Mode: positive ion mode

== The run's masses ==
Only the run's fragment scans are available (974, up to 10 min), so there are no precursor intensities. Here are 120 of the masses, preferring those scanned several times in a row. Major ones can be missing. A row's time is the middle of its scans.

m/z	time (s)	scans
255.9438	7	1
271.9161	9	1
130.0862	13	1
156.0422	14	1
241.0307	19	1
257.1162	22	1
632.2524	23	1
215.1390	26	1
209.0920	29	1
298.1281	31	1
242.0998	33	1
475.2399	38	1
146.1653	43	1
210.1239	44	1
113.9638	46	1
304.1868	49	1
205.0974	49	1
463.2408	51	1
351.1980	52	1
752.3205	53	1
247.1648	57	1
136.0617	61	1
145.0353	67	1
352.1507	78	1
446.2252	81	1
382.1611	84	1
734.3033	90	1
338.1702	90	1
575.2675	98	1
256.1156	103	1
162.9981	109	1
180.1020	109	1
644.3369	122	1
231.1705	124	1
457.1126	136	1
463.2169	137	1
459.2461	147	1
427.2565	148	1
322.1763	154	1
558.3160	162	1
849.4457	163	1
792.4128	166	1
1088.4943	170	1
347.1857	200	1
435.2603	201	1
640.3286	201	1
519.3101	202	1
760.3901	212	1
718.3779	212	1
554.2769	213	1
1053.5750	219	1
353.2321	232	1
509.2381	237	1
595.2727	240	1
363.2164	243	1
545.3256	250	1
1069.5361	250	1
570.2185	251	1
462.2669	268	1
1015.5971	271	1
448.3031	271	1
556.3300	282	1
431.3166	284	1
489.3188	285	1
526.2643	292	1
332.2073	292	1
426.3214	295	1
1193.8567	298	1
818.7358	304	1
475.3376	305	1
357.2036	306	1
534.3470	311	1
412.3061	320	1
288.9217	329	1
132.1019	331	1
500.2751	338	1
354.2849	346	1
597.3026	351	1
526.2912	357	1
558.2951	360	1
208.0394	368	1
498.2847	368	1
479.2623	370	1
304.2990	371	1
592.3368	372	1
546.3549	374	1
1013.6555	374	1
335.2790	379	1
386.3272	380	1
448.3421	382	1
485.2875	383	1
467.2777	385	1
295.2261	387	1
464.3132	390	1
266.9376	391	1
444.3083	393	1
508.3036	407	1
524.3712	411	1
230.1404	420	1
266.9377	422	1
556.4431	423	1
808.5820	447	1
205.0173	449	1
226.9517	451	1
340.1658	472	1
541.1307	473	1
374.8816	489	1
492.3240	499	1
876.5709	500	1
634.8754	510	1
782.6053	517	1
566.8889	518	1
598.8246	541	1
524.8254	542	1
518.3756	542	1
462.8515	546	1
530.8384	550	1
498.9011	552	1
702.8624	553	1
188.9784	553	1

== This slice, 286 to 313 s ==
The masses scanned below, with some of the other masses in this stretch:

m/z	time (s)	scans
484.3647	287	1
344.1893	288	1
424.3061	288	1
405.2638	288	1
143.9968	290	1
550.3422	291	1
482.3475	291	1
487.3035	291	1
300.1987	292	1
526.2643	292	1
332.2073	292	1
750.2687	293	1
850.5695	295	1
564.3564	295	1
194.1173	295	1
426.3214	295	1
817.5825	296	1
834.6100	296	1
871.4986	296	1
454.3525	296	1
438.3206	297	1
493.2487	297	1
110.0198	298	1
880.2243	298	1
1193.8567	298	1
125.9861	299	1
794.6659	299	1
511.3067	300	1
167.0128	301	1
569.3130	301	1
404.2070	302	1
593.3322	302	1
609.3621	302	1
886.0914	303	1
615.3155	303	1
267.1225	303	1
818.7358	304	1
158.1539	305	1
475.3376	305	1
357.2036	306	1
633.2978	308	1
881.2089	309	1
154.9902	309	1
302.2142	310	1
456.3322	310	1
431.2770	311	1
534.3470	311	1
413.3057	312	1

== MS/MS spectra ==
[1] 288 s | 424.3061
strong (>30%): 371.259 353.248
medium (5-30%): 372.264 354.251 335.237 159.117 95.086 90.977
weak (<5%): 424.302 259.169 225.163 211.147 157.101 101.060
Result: [M+NH4]+ of C24H38O5; best candidate, uncertain: 7-Ketodeoxycholic acid, CC(CCC(=O)O)C1CCC2C3C(=O)CC4CC(O)CCC4(C)C3CC(O)C12C. Confidence 0.54. Class: Steroids and steroid derivatives.
Structure candidates for C24H38O5 [M+NH4]+, most likely first:
- 7-Ketodeoxycholic acid, CC(CCC(=O)O)C1CCC2C3C(=O)CC4CC(O)CCC4(C)C3CC(O)C12C (0.54)
- CC(CCC(=O)O)C1CCC2C3C(O)CC4CC(O)CCC4(C)C3C(=O)CC12C (0.04)
- none of these (0.42)

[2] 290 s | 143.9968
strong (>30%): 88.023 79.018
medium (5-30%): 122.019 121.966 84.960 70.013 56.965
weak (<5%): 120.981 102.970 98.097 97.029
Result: Likely inorganic or metal-containing ion. A better scan would help confirm this. Confidence 0.78.

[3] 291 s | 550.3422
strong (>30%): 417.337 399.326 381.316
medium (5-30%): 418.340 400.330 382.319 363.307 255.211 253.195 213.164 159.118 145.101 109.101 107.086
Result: Assigned product ions: 363.307 C24H43S+, 159.118 C12H15+, 109.101 C8H13+. The ion is C27H52NO8S+.

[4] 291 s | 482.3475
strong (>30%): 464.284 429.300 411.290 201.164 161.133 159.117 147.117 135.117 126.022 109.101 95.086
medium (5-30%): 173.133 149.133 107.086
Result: Ion C27H48NO6+, likely [M+NH4]+ of C27H44O6; structure open. Confidence 0.73. Class: Steroids and steroid derivatives.

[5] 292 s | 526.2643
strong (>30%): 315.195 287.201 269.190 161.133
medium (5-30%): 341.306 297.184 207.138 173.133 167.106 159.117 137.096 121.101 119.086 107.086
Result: Ion C26H40NO10+, likely [M+NH4]+ of C26H36O10; structure open. Confidence 0.89.

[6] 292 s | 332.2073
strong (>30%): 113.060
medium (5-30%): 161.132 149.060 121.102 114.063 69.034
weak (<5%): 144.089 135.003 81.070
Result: Best ion formula, uncertain: C16H30NO6+. Confidence 0.70.
Structure candidates for C16H26O6 [M+NH4]+, most likely first:
- C=C(C)C(=O)OCCOCCCCOCCOC(=O)C(=C)C (0.38)
- none of these (0.62)

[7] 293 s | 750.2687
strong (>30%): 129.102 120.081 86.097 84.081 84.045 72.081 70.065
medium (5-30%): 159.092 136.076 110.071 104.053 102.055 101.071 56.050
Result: Ranked ion formulas (unconfirmed): C38H44N3O11S+ 0.13. Low-mass fragments fit 120.081 C8H10N+, 86.097 C5H12N+, 84.045 C4H6NO+, 72.081 C4H10N+, 70.065 C4H8N+. Possible markers: 120.081 (phenylalanine immonium), 86.097 (leucine or isoleucine immonium), 84.045 (glutamate or glutamine fragment).

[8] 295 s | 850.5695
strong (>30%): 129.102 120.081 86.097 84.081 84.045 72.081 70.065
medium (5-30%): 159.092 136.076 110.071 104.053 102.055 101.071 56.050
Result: Low-mass fragments fit 86.097 C5H12N+, 84.081 C5H10N+, 84.045 C4H6NO+, 72.081 C4H10N+, 70.065 C4H8N+. Possible markers: 86.097 (leucine or isoleucine immonium), 84.081 (lysine or pipecolate immonium), 84.045 (glutamate or glutamine fragment).

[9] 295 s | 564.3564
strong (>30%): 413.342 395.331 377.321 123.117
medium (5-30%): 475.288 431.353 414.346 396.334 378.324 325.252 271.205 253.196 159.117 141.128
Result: Ion C28H54NO8S+, likely [M+NH4]+ of C28H50O8S; structure open.

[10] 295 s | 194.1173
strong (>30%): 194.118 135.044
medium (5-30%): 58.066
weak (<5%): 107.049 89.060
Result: [M]+ of C11H16NO2; best candidate, uncertain: (4-carboxyphenyl)methyl-trimethylazanium, C[N+](C)(C)Cc1ccc(C(=O)O)cc1. Confidence 0.58.
Structure candidates for C11H16NO2 [M]+, most likely first:
- (4-carboxyphenyl)methyl-trimethylazanium, C[N+](C)(C)Cc1ccc(C(=O)O)cc1 (0.58)
- (3-carboxyphenyl)methyl-trimethylazanium, C[N+](C)(C)Cc1cccc(C(=O)O)c1 (0.06)
- none of these (0.36)

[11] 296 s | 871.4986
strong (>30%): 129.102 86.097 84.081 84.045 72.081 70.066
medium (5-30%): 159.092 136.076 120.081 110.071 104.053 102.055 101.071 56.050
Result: Low-mass fragments fit 86.097 C5H12N+, 84.081 C5H10N+, 84.045 C4H6NO+, 72.081 C4H10N+, 70.066 C4H8N+. Possible markers: 86.097 (leucine or isoleucine immonium), 84.081 (lysine or pipecolate immonium), 84.045 (glutamate or glutamine fragment).

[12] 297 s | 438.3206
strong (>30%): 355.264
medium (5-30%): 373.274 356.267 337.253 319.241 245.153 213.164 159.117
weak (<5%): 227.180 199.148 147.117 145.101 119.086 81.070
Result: Best ion formula, uncertain: C25H44NO5+. Confidence 0.59.

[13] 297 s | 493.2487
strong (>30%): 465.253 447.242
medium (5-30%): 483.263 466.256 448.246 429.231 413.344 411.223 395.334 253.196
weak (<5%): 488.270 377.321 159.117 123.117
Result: Ranked ion formulas (unconfirmed): C32H33N2O3+ 0.84. Top candidate: [M+H]+ of C32H32N2O3. Precursor loses CH2O2 to 447.242.

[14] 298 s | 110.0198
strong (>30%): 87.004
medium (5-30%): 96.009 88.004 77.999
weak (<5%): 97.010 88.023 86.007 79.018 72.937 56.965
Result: Likely inorganic or metal-containing ion. A better scan would help confirm this. Confidence 0.90.

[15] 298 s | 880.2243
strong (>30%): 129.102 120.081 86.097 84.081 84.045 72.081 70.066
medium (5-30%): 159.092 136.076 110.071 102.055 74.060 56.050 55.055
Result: Low-mass fragments fit 86.097 C5H12N+, 84.081 C5H10N+, 84.045 C4H6NO+, 72.081 C4H10N+, 70.066 C4H8N+. Possible markers: 86.097 (leucine or isoleucine immonium), 84.081 (lysine or pipecolate immonium), 84.045 (glutamate or glutamine fragment).

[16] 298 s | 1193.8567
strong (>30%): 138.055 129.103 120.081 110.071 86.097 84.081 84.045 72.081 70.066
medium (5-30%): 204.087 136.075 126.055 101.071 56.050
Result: Low-mass fragments fit 129.103 C6H13N2O+, 86.097 C5H12N+, 84.081 C5H10N+, 84.045 C4H6NO+, 70.066 C4H8N+. Possible markers: 86.097 (leucine or isoleucine immonium), 84.081 (lysine or pipecolate immonium), 84.045 (glutamate or glutamine fragment).

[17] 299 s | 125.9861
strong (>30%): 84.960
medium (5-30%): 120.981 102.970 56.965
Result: Likely calcium adduct ion: CaC3H4NO2+. Confidence 0.65.

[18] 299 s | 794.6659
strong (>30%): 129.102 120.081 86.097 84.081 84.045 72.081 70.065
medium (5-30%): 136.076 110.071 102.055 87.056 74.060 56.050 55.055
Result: Low-mass fragments fit 120.081 C8H10N+, 86.097 C5H12N+, 84.081 C5H10N+, 72.081 C4H10N+, 70.065 C4H8N+. Possible markers: 120.081 (phenylalanine immonium), 86.097 (leucine or isoleucine immonium), 84.081 (lysine or pipecolate immonium).

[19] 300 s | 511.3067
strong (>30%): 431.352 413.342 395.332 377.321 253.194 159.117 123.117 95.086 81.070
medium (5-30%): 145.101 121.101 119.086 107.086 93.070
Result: Ion C28H47O6S+, likely [M+H-2H2O]+ of C28H50O8S; structure open. Confidence 0.78. Class: Steroids and steroid derivatives.
Structure candidates for C28H50O8S [M+H-2H2O]+, most likely first:
- CC(CCC(C)C(C)(O)COS(=O)(=O)O)C1CCC2C3C(O)CC4CC(O)CCC4(C)C3CC(O)C12C (in silico) (0.11)
- none of these (0.89)

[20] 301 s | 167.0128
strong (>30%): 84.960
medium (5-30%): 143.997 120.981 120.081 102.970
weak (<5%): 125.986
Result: Likely calcium adduct ion: CaC5H7N2O2+. Confidence 0.86.

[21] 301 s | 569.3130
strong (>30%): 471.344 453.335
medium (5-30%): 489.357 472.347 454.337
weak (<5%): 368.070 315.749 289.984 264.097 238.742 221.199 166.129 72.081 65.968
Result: Fragment formulas: 489.357 C28H50NaO5+, 471.344 C28H48NaO4+. Ion C28H50NaO8S+, likely [M+Na]+ of C28H50O8S; structure open.

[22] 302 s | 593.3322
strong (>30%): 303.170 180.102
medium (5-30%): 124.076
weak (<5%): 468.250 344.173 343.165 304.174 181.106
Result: [M+H]+ of C33H44N4O6, probably Urobilinogen, CCC1=C(C)C(Cc2[nH]c(Cc3[nH]c(CC4NC(=O)C(C)=C4CC)c(C)c3CCC(=O)O)c(CCC(=O)O)c2C)NC1=O. Confidence 0.70. Class: Tetrapyrroles and derivatives.
Structure candidates for C33H44N4O6 [M+H]+, most likely first:
- Urobilinogen, CCC1=C(C)C(Cc2[nH]c(Cc3[nH]c(CC4NC(=O)C(C)=C4CC)c(C)c3CCC(=O)O)c(CCC(=O)O)c2C)NC1=O (0.70)
- CCC1=C(C)C(Cc2[nH]c(Cc3[nH]c(CC4NC(=O)C(CC)=C4C)c(C)c3CCC(=O)O)c(CCC(=O)O)c2C)NC1=O (0.06)
- none of these (0.24)

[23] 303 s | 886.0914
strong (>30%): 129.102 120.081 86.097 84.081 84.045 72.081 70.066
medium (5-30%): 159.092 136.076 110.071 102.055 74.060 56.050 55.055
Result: Low-mass fragments fit 120.081 C8H10N+, 86.097 C5H12N+, 84.081 C5H10N+, 72.081 C4H10N+, 70.066 C4H8N+. Possible markers: 120.081 (phenylalanine immonium), 86.097 (leucine or isoleucine immonium), 84.081 (lysine or pipecolate immonium).

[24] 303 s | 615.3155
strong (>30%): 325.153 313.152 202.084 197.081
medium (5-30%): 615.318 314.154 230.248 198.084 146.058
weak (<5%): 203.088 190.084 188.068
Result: Elutes with scan 22, and the two masses fit one molecule, C33H44N4O6, as [M+H]+ there and [M+Na]+ here. [M+Na]+ of C33H44N4O6, probably Urobilinogen, CCC1=C(C)C(Cc2[nH]c(Cc3[nH]c(CC4NC(=O)C(C)=C4CC)c(C)c3CCC(=O)O)c(CCC(=O)O)c2C)NC1=O. Confidence 0.72. Class: Tetrapyrroles and derivatives.
Structure candidates for C33H44N4O6 [M+Na]+, most likely first:
- Urobilinogen, CCC1=C(C)C(Cc2[nH]c(Cc3[nH]c(CC4NC(=O)C(C)=C4CC)c(C)c3CCC(=O)O)c(CCC(=O)O)c2C)NC1=O (0.72)
- CCC1=C(C)C(Cc2[nH]c(Cc3[nH]c(CC4NC(=O)C(CC)=C4C)c(C)c3CCC(=O)O)c(CCC(=O)O)c2C)NC1=O (0.08)
- none of these (0.20)

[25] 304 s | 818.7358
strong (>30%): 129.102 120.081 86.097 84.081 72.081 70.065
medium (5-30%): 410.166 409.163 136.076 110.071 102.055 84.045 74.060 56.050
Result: Low-mass fragments fit 120.081 C8H10N+, 86.097 C5H12N+, 84.081 C5H10N+, 72.081 C4H10N+, 70.065 C4H8N+. Possible markers: 120.081 (phenylalanine immonium), 86.097 (leucine or isoleucine immonium), 84.081 (lysine or pipecolate immonium).

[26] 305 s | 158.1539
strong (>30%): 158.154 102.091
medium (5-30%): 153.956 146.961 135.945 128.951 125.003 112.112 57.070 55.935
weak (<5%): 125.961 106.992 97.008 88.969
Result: Assigned ions: 112.112 C7H14N+, 102.091 C5H12NO+, 57.070 C4H9+. Ion C9H20NO+, likely [M+H]+ of C9H19NO; structure open.

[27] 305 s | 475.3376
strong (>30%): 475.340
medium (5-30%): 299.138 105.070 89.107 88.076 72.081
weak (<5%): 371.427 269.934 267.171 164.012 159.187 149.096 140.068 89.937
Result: Low-mass fragments fit 149.096 C10H13O+, 105.070 C8H9+, 89.107 C4H13N2+, 88.076 C4H10NO+, 72.081 C4H10N+.

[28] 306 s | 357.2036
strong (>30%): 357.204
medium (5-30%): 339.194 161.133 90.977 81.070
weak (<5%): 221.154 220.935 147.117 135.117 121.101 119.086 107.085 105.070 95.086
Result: Ion C20H30NaO4+, likely [M+Na]+ of C20H30O4; structure open. A better scan would help confirm this. Confidence 0.72.

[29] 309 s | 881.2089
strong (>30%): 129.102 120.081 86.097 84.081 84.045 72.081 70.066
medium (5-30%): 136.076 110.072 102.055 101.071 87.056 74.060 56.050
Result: Low-mass fragments fit 120.081 C8H10N+, 86.097 C5H12N+, 84.045 C4H6NO+, 72.081 C4H10N+, 70.066 C4H8N+. Possible markers: 120.081 (phenylalanine immonium), 86.097 (leucine or isoleucine immonium), 84.045 (glutamate or glutamine fragment).

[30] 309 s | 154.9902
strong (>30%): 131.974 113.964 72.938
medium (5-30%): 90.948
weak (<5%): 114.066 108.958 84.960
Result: Likely inorganic or metal-containing ion. Confidence 0.80.

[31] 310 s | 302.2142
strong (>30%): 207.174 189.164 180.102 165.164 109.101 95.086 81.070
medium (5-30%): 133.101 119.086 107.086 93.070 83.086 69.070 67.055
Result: Best ion formula, uncertain: C16H32NO2S+. A better scan would help confirm this. Confidence 0.79.

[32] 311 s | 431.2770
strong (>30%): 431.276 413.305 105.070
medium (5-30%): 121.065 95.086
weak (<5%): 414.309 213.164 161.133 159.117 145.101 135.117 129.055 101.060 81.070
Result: Best ion formula, uncertain: C24H40NaO5+. Another ion of the same compound would help confirm this. Confidence 0.77.

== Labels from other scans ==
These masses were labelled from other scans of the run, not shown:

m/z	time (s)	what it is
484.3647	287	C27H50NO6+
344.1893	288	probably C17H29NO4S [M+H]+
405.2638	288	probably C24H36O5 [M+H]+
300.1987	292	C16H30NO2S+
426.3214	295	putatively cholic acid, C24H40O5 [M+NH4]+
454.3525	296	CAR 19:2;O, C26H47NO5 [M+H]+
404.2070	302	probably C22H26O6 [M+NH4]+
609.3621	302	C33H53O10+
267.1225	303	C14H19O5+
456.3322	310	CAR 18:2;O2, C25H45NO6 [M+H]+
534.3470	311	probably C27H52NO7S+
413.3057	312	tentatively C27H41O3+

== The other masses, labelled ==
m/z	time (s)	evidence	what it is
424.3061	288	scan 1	tentatively 7-Ketodeoxycholic acid, C24H38O5 [M+NH4]+
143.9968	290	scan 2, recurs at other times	probably an inorganic or metal-containing ion (perhaps background, or a peak's tail)
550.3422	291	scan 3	probably C27H52NO8S+
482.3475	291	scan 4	probably C27H44O6 [M+NH4]+
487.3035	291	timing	probably [M+Na]+ of the molecule that gives 482.3475 (C27H44O6)
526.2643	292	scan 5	probably C26H36O10 [M+NH4]+
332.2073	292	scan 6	tentatively C16H30NO6+
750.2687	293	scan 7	not assigned
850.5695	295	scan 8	not assigned
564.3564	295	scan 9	probably C28H50O8S [M+NH4]+
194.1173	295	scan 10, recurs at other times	tentatively (4-carboxyphenyl)methyl-trimethylazanium, C11H16NO2 [M]+, usually a lab contaminant (perhaps background, or a peak's tail)
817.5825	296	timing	probably [2M+H]+ of the molecule that gives 426.3214 (putatively cholic acid)
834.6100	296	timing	probably [2M+NH4]+ of the molecule that gives 426.3214 (putatively cholic acid)
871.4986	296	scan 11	not assigned
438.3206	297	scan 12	tentatively C25H44NO5+
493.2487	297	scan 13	not assigned
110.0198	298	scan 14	probably an inorganic or metal-containing ion
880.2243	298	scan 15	not assigned
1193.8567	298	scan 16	not assigned
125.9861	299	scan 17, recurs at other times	probably a calcium adduct ion (perhaps background, or a peak's tail)
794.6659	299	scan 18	not assigned
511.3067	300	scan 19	probably C28H50O8S [M+H-2H2O]+
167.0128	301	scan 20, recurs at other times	probably a calcium adduct ion (perhaps background, or a peak's tail)
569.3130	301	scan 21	probably C28H50O8S [M+Na]+
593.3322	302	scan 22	likely Urobilinogen, C33H44N4O6 [M+H]+
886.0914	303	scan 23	not assigned
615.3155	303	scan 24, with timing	probably [M+Na]+ of the molecule that gives 593.3322 (likely Urobilinogen)
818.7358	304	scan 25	not assigned
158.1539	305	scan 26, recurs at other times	probably C9H19NO [M+H]+ (perhaps background, or a peak's tail)
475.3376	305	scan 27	not assigned
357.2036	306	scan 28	probably C20H30O4 [M+Na]+
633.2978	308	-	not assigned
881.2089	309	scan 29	not assigned
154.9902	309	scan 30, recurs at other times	probably an inorganic or metal-containing ion (perhaps background, or a peak's tail)
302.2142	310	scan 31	tentatively C16H32NO2S+
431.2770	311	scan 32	tentatively C24H40NaO5+

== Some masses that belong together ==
- At 291 s, 2 masses probably come from one molecule, C27H44O6: 482.3475 [M+NH4]+ and 487.3035 [M+Na]+.
- At 295 s, 3 masses probably come from one molecule, putatively cholic acid (C24H40O5): 426.3214 [M+NH4]+, 817.5825 [2M+H]+ and 834.6100 [2M+NH4]+.
- At 302 s, 2 masses probably come from one molecule, likely Urobilinogen (C33H44N4O6): 593.3322 [M+H]+ and 615.3155 [M+Na]+.